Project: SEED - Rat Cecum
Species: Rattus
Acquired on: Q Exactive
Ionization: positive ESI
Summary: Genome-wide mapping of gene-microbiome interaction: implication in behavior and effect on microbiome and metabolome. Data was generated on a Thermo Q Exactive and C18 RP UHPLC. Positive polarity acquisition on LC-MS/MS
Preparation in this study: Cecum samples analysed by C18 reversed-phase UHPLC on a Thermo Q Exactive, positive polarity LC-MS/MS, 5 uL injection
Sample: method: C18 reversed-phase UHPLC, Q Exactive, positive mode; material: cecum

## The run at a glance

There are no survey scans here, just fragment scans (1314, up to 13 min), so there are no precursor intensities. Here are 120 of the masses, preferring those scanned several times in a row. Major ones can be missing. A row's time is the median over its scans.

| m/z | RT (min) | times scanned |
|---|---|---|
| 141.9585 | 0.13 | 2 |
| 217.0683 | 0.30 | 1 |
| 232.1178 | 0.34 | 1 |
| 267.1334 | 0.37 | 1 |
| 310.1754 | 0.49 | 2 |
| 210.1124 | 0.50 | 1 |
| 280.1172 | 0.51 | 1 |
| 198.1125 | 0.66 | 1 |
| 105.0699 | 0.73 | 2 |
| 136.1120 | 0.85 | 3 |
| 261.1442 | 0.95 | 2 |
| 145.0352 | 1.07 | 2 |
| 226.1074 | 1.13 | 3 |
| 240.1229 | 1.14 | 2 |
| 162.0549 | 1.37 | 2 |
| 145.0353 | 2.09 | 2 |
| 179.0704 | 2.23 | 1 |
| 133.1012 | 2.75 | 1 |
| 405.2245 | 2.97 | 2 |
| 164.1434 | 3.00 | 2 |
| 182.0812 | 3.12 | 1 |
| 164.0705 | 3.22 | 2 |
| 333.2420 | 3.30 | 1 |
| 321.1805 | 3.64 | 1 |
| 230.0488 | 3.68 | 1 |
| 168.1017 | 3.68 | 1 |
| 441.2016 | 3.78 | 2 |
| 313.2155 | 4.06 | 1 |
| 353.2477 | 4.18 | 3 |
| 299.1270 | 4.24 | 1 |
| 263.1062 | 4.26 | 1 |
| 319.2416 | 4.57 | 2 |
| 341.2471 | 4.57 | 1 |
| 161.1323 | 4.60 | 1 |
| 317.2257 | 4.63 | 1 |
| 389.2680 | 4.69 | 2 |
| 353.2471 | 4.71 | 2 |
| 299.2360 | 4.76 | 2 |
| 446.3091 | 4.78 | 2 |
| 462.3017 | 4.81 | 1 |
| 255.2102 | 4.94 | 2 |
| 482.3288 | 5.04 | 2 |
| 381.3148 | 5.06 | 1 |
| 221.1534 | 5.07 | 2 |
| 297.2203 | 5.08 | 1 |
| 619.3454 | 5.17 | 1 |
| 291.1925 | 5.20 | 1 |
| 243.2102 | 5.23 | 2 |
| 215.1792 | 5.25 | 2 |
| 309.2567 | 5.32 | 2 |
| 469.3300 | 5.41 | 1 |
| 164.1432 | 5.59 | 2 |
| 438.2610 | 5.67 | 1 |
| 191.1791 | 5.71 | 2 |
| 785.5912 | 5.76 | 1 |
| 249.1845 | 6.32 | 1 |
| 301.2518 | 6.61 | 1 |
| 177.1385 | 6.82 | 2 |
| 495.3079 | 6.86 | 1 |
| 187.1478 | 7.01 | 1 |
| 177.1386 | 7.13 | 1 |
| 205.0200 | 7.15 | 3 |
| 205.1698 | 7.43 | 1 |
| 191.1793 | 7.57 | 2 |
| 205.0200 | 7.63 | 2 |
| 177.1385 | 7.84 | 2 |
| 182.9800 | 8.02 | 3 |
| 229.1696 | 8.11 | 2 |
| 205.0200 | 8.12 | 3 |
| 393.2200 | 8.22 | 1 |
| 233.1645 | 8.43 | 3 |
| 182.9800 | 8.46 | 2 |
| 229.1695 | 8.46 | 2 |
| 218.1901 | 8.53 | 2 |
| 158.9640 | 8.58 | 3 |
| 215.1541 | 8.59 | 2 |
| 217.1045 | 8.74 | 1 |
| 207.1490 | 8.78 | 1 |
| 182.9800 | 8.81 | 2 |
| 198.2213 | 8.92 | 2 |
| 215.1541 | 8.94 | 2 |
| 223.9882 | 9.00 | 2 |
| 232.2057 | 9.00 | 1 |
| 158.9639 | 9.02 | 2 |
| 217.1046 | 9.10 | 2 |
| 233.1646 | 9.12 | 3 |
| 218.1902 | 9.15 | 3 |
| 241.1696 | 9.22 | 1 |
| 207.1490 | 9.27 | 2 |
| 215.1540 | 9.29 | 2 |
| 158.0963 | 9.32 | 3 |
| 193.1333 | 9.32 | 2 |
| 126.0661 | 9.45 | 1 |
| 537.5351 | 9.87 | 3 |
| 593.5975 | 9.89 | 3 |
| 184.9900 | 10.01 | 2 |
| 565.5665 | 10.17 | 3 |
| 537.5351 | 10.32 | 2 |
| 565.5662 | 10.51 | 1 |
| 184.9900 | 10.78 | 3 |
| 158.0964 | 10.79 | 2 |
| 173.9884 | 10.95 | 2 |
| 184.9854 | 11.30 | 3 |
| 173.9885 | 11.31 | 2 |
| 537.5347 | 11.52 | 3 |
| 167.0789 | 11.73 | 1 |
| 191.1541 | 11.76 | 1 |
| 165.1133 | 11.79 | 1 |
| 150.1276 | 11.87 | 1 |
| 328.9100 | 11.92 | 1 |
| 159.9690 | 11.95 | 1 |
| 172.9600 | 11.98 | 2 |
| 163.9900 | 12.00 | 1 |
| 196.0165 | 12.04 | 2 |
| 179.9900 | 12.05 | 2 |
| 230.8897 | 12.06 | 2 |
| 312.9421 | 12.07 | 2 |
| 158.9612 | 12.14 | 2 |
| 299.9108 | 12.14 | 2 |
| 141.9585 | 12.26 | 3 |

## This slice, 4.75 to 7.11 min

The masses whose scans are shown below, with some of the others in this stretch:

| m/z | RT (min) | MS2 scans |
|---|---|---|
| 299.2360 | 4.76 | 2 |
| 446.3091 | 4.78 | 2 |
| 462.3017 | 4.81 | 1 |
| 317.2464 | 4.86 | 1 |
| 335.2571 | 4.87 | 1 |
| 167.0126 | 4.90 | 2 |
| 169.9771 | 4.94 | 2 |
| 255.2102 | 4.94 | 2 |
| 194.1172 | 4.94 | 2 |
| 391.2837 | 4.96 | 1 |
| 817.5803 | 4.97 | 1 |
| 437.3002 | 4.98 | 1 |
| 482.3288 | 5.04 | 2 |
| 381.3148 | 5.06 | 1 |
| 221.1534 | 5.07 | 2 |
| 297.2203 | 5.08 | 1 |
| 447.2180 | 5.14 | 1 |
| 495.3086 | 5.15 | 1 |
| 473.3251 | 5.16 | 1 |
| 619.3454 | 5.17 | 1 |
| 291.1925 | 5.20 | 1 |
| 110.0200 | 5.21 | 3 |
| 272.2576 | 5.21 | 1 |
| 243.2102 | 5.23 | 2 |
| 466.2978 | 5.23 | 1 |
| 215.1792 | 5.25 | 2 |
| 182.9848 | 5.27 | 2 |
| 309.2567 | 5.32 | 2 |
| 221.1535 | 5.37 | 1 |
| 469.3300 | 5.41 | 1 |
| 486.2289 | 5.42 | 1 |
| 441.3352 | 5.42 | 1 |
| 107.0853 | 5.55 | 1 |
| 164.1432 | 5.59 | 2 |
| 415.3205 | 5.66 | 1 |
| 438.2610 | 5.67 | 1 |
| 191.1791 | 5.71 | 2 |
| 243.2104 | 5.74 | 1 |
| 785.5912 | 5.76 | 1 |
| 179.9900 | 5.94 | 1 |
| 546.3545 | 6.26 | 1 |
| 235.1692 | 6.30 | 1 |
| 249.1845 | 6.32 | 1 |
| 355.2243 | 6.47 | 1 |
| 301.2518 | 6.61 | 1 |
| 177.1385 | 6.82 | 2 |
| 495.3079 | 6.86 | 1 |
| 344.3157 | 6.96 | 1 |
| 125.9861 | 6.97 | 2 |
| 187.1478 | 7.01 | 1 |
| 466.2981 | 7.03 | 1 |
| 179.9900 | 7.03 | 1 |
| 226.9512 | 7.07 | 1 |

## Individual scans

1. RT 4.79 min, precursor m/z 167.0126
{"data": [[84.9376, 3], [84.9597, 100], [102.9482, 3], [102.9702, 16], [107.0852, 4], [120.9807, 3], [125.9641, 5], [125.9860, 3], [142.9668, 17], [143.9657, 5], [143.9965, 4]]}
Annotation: Reads as inorganic or metal-containing ion.

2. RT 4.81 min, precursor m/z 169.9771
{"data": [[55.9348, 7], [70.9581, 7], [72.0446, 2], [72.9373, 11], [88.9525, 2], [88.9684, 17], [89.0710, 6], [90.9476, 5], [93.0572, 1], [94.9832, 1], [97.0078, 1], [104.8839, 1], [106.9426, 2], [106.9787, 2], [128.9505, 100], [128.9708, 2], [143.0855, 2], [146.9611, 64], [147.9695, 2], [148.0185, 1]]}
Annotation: Reads as inorganic or metal-containing ion.

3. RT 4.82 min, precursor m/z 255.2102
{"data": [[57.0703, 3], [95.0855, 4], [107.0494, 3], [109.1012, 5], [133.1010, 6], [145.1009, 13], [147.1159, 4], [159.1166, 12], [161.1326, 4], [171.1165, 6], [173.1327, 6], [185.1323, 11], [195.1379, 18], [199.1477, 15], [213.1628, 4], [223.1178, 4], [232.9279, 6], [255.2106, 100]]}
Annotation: Composition C19H27+; not identified further.
Peak assignments: 57.0703 C4H9+ | 95.0855 C7H11+ | 109.1012 C8H13+ | 133.1010 C10H13+ | 145.1009 C11H13+ | 147.1159 C11H15+ | 159.1166 C12H15+ (loss of C7H12) | 161.1326 C12H17+ (loss of C7H10) | 171.1165 C13H15+ (loss of C6H12) | 173.1327 C13H17+ (loss of C6H10) | 185.1323 C14H17+ (loss of C5H10) | 199.1477 C15H19+ (loss of C4H8) | 213.1628 C16H21+ (loss of C3H6) | 255.2106 C19H27+ precursor

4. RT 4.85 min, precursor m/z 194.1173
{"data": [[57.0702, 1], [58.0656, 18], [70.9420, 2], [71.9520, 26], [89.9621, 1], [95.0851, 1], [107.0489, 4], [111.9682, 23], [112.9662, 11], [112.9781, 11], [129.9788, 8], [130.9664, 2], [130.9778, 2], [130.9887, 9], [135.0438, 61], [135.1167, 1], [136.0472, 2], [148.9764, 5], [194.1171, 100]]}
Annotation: C11H16NO2+; most likely C11H16NO2 as [M]+. No structure assigned.

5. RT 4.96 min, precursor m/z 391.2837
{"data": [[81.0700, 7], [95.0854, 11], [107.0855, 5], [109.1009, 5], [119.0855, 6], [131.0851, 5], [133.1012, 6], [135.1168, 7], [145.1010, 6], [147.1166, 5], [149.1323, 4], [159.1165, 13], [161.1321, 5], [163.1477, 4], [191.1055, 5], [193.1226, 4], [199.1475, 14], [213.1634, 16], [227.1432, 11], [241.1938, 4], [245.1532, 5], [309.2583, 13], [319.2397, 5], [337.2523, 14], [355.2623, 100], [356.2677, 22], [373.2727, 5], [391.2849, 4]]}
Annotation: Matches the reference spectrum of cholic acid. Formula C24H40O5, ion [M+H-H2O]+, structure CC(CCC(=O)O)C1CCC2C3C(O)CC4CC(O)CCC4(C)C3CC(O)C12C. Belongs to Steroids and steroid derivatives.
Peak assignments: 81.0700 C6H9+ | 95.0854 C7H11+ | 107.0855 C8H11+ | 109.1009 C8H13+ | 119.0855 C9H11+ | 131.0851 C10H11+ | 133.1012 C10H13+ | 135.1168 C10H15+ | 145.1010 C11H13+ | 147.1166 C11H15+ | 149.1323 C11H17+ | 159.1165 C12H15+ | 161.1321 C12H17+ | 163.1477 C12H19+ | 191.1055 C12H15O2+ | 193.1226 C12H17O2+ | 199.1475 C15H19+ | 213.1634 C16H21+ | 245.1532 C16H21O2+ | 309.2583 C23H33+ | 337.2523 C24H33O+ (loss of 3 H2O) | 355.2623 C24H35O2+ (loss of 2 H2O) | 373.2727 C24H37O3+ (loss of H2O) | 391.2849 C24H39O4+ precursor

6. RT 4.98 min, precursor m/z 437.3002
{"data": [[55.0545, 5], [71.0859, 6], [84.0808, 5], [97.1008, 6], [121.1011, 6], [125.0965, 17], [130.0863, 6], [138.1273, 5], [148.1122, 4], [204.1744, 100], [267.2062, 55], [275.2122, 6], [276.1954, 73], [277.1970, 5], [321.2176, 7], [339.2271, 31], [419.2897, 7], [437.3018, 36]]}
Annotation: Composition C24H41N2O5+; not identified further.
Peak assignments: 55.0545 C4H7+ | 71.0859 C5H11+ | 84.0808 C5H10N+ | 97.1008 C7H13+ | 121.1011 C9H13+ | 125.0965 C8H13O+ | 130.0863 C6H12NO2+ | 138.1273 C9H16N+ | 148.1122 C10H14N+ | 204.1744 C14H22N+ | 267.2062 C15H27N2O2+ | 275.2122 C17H27N2O+ | 276.1954 C17H26NO2+ | 321.2176 C18H29N2O3+ | 339.2271 C18H31N2O4+ (loss of C6H10O) | 419.2897 C24H39N2O4+ (loss of H2O) | 437.3018 C24H41N2O5+ precursor

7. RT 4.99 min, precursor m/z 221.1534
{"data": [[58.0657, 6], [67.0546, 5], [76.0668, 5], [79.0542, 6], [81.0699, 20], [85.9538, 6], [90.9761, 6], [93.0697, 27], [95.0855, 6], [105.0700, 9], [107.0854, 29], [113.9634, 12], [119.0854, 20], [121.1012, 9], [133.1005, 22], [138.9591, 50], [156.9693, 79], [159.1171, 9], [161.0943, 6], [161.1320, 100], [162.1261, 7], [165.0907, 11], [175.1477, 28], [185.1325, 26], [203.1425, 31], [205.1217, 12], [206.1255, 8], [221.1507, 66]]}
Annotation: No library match. Formula: undetermined. Precursor loses H2O to 203.1425, 2 H2O to 185.1325, CH2O2 to 175.1477, C2H4O2 to 161.1320. By mass alone: 161.1320 C12H17+, 159.1171 C12H15+, 133.1005 C10H13+, 121.1012 C9H13+, 119.0854 C9H11+, 107.0854 C8H11+, 105.0700 C8H9+, 95.0855 C7H11+, 93.0697 C7H9+, 81.0699 C6H9+, 79.0542 C6H7+, 67.0546 C5H7+.

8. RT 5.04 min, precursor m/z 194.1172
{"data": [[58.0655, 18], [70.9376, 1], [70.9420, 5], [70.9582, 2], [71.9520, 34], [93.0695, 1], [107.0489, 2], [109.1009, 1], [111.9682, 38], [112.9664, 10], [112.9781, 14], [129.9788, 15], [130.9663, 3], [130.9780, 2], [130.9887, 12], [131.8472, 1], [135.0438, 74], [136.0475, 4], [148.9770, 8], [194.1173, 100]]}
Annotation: C11H16NO2+; most likely C11H16NO2 as [M]+. No structure assigned.

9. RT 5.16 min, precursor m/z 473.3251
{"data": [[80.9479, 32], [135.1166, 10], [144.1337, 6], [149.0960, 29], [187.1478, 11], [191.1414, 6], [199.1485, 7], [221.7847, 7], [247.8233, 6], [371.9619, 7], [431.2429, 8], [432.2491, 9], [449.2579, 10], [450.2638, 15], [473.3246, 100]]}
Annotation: Composition C29H45O5+; not identified further. This scan alone may not settle the call.

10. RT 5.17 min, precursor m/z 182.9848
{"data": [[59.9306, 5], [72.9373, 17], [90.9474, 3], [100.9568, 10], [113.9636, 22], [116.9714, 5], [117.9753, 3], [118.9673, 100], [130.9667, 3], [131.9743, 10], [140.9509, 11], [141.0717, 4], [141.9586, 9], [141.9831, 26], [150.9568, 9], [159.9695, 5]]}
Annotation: Reads as inorganic or metal-containing ion.

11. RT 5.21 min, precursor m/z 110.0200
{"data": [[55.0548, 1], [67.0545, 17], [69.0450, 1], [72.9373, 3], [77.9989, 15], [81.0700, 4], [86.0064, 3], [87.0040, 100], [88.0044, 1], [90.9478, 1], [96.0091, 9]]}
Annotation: Reads as inorganic or metal-containing ion. This scan alone may not settle the call.

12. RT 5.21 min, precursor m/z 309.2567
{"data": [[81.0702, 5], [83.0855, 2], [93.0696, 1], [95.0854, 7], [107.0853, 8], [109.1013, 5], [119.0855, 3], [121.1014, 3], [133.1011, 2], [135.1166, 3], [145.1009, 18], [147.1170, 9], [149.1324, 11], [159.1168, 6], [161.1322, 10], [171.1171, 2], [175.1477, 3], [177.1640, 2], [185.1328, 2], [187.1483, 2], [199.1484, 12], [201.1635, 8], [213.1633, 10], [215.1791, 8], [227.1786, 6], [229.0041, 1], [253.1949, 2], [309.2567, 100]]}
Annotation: Composition C23H33+; not identified further. This scan alone may not settle the call.
Peak assignments: 81.0702 C6H9+ | 83.0855 C6H11+ | 93.0696 C7H9+ | 95.0854 C7H11+ | 107.0853 C8H11+ | 109.1013 C8H13+ | 119.0855 C9H11+ | 121.1014 C9H13+ | 133.1011 C10H13+ | 135.1166 C10H15+ | 145.1009 C11H13+ | 147.1170 C11H15+ | 149.1324 C11H17+ | 159.1168 C12H15+ | 161.1322 C12H17+ | 171.1171 C13H15+ | 175.1477 C13H19+ | 177.1640 C13H21+ | 185.1328 C14H17+ | 187.1483 C14H19+ | 199.1484 C15H19+ | 201.1635 C15H21+ | 213.1633 C16H21+ (loss of C7H12) | 215.1791 C16H23+ (loss of C7H10) | 227.1786 C17H23+ (loss of C6H10) | 253.1949 C19H25+ (loss of C4H8) | 309.2567 C23H33+ precursor

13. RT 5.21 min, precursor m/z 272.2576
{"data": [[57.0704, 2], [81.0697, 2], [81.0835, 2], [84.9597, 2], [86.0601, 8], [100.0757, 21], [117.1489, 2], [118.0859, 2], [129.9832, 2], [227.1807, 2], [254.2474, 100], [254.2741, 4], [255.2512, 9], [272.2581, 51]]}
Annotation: C16H34NO2+; most likely C16H33NO2 as [M+H]+. No structure assigned.
Chance of each structure for C16H33NO2 [M+H]+: CCCCCCCCCCCCN1CCOC(O)C1 (in silico) 11% | other 89%
Peak assignments: 86.0601 C4H8NO+ | 100.0757 C5H10NO+ | 254.2474 C16H32NO+ (loss of H2O) | 272.2581 C16H34NO2+ precursor

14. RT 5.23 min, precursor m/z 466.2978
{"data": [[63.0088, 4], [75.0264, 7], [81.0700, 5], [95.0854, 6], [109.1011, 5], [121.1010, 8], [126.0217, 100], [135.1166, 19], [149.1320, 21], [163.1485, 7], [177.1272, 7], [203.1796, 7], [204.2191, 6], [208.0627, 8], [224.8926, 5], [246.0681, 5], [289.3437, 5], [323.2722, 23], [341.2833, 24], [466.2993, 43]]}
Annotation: Composition C26H44NO4S+; not identified further. Likely class: Steroids and steroid derivatives.
Peak assignments: 75.0264 C3H7S+ | 81.0700 C6H9+ | 95.0854 C7H11+ | 109.1011 C8H13+ | 121.1010 C9H13+ | 126.0217 C2H8NO3S+ | 135.1166 C10H15+ | 149.1320 C11H17+ | 163.1485 C12H19+ | 177.1272 C12H17O+ | 203.1796 C15H23+ | 208.0627 C7H14NO4S+ | 323.2722 C24H35+ | 341.2833 C24H37O+ | 466.2993 C26H44NO4S+ precursor

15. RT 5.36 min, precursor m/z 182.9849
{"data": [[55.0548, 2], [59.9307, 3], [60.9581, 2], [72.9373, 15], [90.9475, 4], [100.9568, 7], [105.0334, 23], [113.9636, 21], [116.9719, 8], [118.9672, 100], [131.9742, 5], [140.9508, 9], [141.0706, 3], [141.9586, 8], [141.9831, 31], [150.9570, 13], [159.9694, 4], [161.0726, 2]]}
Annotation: Reads as inorganic or metal-containing ion.

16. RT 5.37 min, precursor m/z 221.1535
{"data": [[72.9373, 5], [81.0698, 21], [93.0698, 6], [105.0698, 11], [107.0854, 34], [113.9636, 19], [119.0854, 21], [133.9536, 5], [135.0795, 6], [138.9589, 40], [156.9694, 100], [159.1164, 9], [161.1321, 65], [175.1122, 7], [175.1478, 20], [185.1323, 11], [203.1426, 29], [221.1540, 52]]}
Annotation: C14H21O2+; most likely C14H20O2 as [M+H]+. No structure assigned.
Chance of each structure for C14H20O2 [M+H]+: C=C1CCCC2(C)CC3OC(=O)CC3CC12 10% | other 90%
Peak assignments: 81.0698 C6H9+ | 93.0698 C7H9+ | 105.0698 C8H9+ | 107.0854 C8H11+ | 119.0854 C9H11+ | 135.0795 C9H11O+ (loss of C5H10O) | 159.1164 C12H15+ (loss of C2H6O2) | 161.1321 C12H17+ (loss of C2H4O2) | 175.1122 C12H15O+ (loss of C2H6O) | 175.1478 C13H19+ (loss of CH2O2) | 185.1323 C14H17+ (loss of 2 H2O) | 203.1426 C14H19O+ (loss of H2O) | 221.1540 C14H21O2+ precursor

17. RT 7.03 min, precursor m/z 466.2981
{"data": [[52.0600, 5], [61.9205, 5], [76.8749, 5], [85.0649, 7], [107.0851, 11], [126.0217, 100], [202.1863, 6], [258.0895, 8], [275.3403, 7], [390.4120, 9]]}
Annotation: Composition C26H44NO4S+; not identified further. Likely class: Steroids and steroid derivatives.
Peak assignments: 85.0649 C5H9O+ | 107.0851 C8H11+ | 126.0217 C2H8NO3S+

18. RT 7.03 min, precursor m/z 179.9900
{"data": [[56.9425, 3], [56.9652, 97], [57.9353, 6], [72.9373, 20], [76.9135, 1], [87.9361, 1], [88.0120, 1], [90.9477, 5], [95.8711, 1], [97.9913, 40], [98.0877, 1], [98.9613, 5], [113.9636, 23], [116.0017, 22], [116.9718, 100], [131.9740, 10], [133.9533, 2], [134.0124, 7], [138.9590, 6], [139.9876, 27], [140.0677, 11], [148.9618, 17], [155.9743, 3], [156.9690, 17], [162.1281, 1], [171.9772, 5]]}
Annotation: Reads as inorganic or metal-containing ion.

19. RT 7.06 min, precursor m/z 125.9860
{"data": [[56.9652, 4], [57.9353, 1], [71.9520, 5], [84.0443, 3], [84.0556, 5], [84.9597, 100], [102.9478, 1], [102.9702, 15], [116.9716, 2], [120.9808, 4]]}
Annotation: Reads as calcium adduct ion (CaC3H4NO2+).

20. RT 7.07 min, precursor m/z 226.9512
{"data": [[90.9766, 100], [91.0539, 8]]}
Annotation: Reads as salt cluster ion. This scan alone may not settle the call.

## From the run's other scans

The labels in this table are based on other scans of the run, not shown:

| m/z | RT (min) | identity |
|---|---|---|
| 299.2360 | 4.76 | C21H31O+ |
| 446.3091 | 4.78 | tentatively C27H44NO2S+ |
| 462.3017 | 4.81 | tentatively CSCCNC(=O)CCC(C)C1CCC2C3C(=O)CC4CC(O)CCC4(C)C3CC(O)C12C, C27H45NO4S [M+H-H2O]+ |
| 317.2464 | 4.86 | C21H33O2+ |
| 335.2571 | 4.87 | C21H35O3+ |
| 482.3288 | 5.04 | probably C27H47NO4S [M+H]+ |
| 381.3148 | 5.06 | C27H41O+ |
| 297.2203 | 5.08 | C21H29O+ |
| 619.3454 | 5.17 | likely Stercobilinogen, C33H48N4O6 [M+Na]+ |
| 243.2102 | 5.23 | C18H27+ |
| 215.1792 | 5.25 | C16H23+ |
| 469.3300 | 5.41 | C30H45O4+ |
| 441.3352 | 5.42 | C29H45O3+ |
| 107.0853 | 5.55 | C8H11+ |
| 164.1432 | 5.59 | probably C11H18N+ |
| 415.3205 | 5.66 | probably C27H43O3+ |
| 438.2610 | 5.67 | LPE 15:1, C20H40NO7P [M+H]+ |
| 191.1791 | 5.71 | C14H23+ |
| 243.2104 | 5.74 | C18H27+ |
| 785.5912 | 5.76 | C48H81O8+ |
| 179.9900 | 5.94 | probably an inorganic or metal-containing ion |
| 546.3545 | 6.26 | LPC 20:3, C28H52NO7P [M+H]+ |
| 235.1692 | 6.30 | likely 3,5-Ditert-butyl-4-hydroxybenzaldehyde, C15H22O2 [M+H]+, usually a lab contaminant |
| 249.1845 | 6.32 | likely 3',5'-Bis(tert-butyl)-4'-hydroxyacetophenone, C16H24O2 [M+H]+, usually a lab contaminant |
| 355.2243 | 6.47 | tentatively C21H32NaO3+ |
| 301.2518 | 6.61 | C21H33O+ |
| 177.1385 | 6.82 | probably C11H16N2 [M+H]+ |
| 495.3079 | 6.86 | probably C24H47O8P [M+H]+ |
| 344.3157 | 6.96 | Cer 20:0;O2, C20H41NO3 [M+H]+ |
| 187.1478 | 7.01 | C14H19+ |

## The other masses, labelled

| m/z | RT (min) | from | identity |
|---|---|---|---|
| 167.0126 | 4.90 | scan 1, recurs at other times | probably an inorganic or metal-containing ion (perhaps background, or a peak's tail) |
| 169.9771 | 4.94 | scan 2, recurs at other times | probably an inorganic or metal-containing ion (perhaps background, or a peak's tail) |
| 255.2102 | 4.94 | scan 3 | C19H27+ |
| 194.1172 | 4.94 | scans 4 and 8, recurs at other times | probably C11H16NO2 [M]+ (perhaps background, or a peak's tail) |
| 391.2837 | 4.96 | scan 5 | putatively cholic acid, C24H40O5 [M+H-H2O]+ |
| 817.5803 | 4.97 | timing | probably [2M+H]+ of the molecule that gives 391.2837 (putatively cholic acid) |
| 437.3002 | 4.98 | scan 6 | C24H41N2O5+ |
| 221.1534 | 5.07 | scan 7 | not assigned |
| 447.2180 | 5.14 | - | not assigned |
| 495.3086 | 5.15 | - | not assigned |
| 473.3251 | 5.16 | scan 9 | probably C29H45O5+ |
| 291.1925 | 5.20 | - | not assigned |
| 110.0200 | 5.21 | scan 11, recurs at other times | probably an inorganic or metal-containing ion (perhaps background, or a peak's tail) |
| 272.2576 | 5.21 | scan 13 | probably C16H33NO2 [M+H]+ |
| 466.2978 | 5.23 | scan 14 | C26H44NO4S+ |
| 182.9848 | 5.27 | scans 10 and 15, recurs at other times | probably an inorganic or metal-containing ion (perhaps background, or a peak's tail) |
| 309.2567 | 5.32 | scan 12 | probably C23H33+ |
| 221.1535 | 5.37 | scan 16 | probably C14H20O2 [M+H]+ |
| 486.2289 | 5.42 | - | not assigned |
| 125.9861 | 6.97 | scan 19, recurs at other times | probably a calcium adduct ion (perhaps background, or a peak's tail) |
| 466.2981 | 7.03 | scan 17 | C26H44NO4S+ |
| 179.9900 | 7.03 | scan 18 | probably an inorganic or metal-containing ion |
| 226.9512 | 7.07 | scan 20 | probably a salt cluster ion |

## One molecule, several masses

- At 4.96 min, 2 masses probably come from one molecule, putatively cholic acid (C24H40O5): 391.2837 [M+H-H2O]+ and 817.5803 [2M+H]+.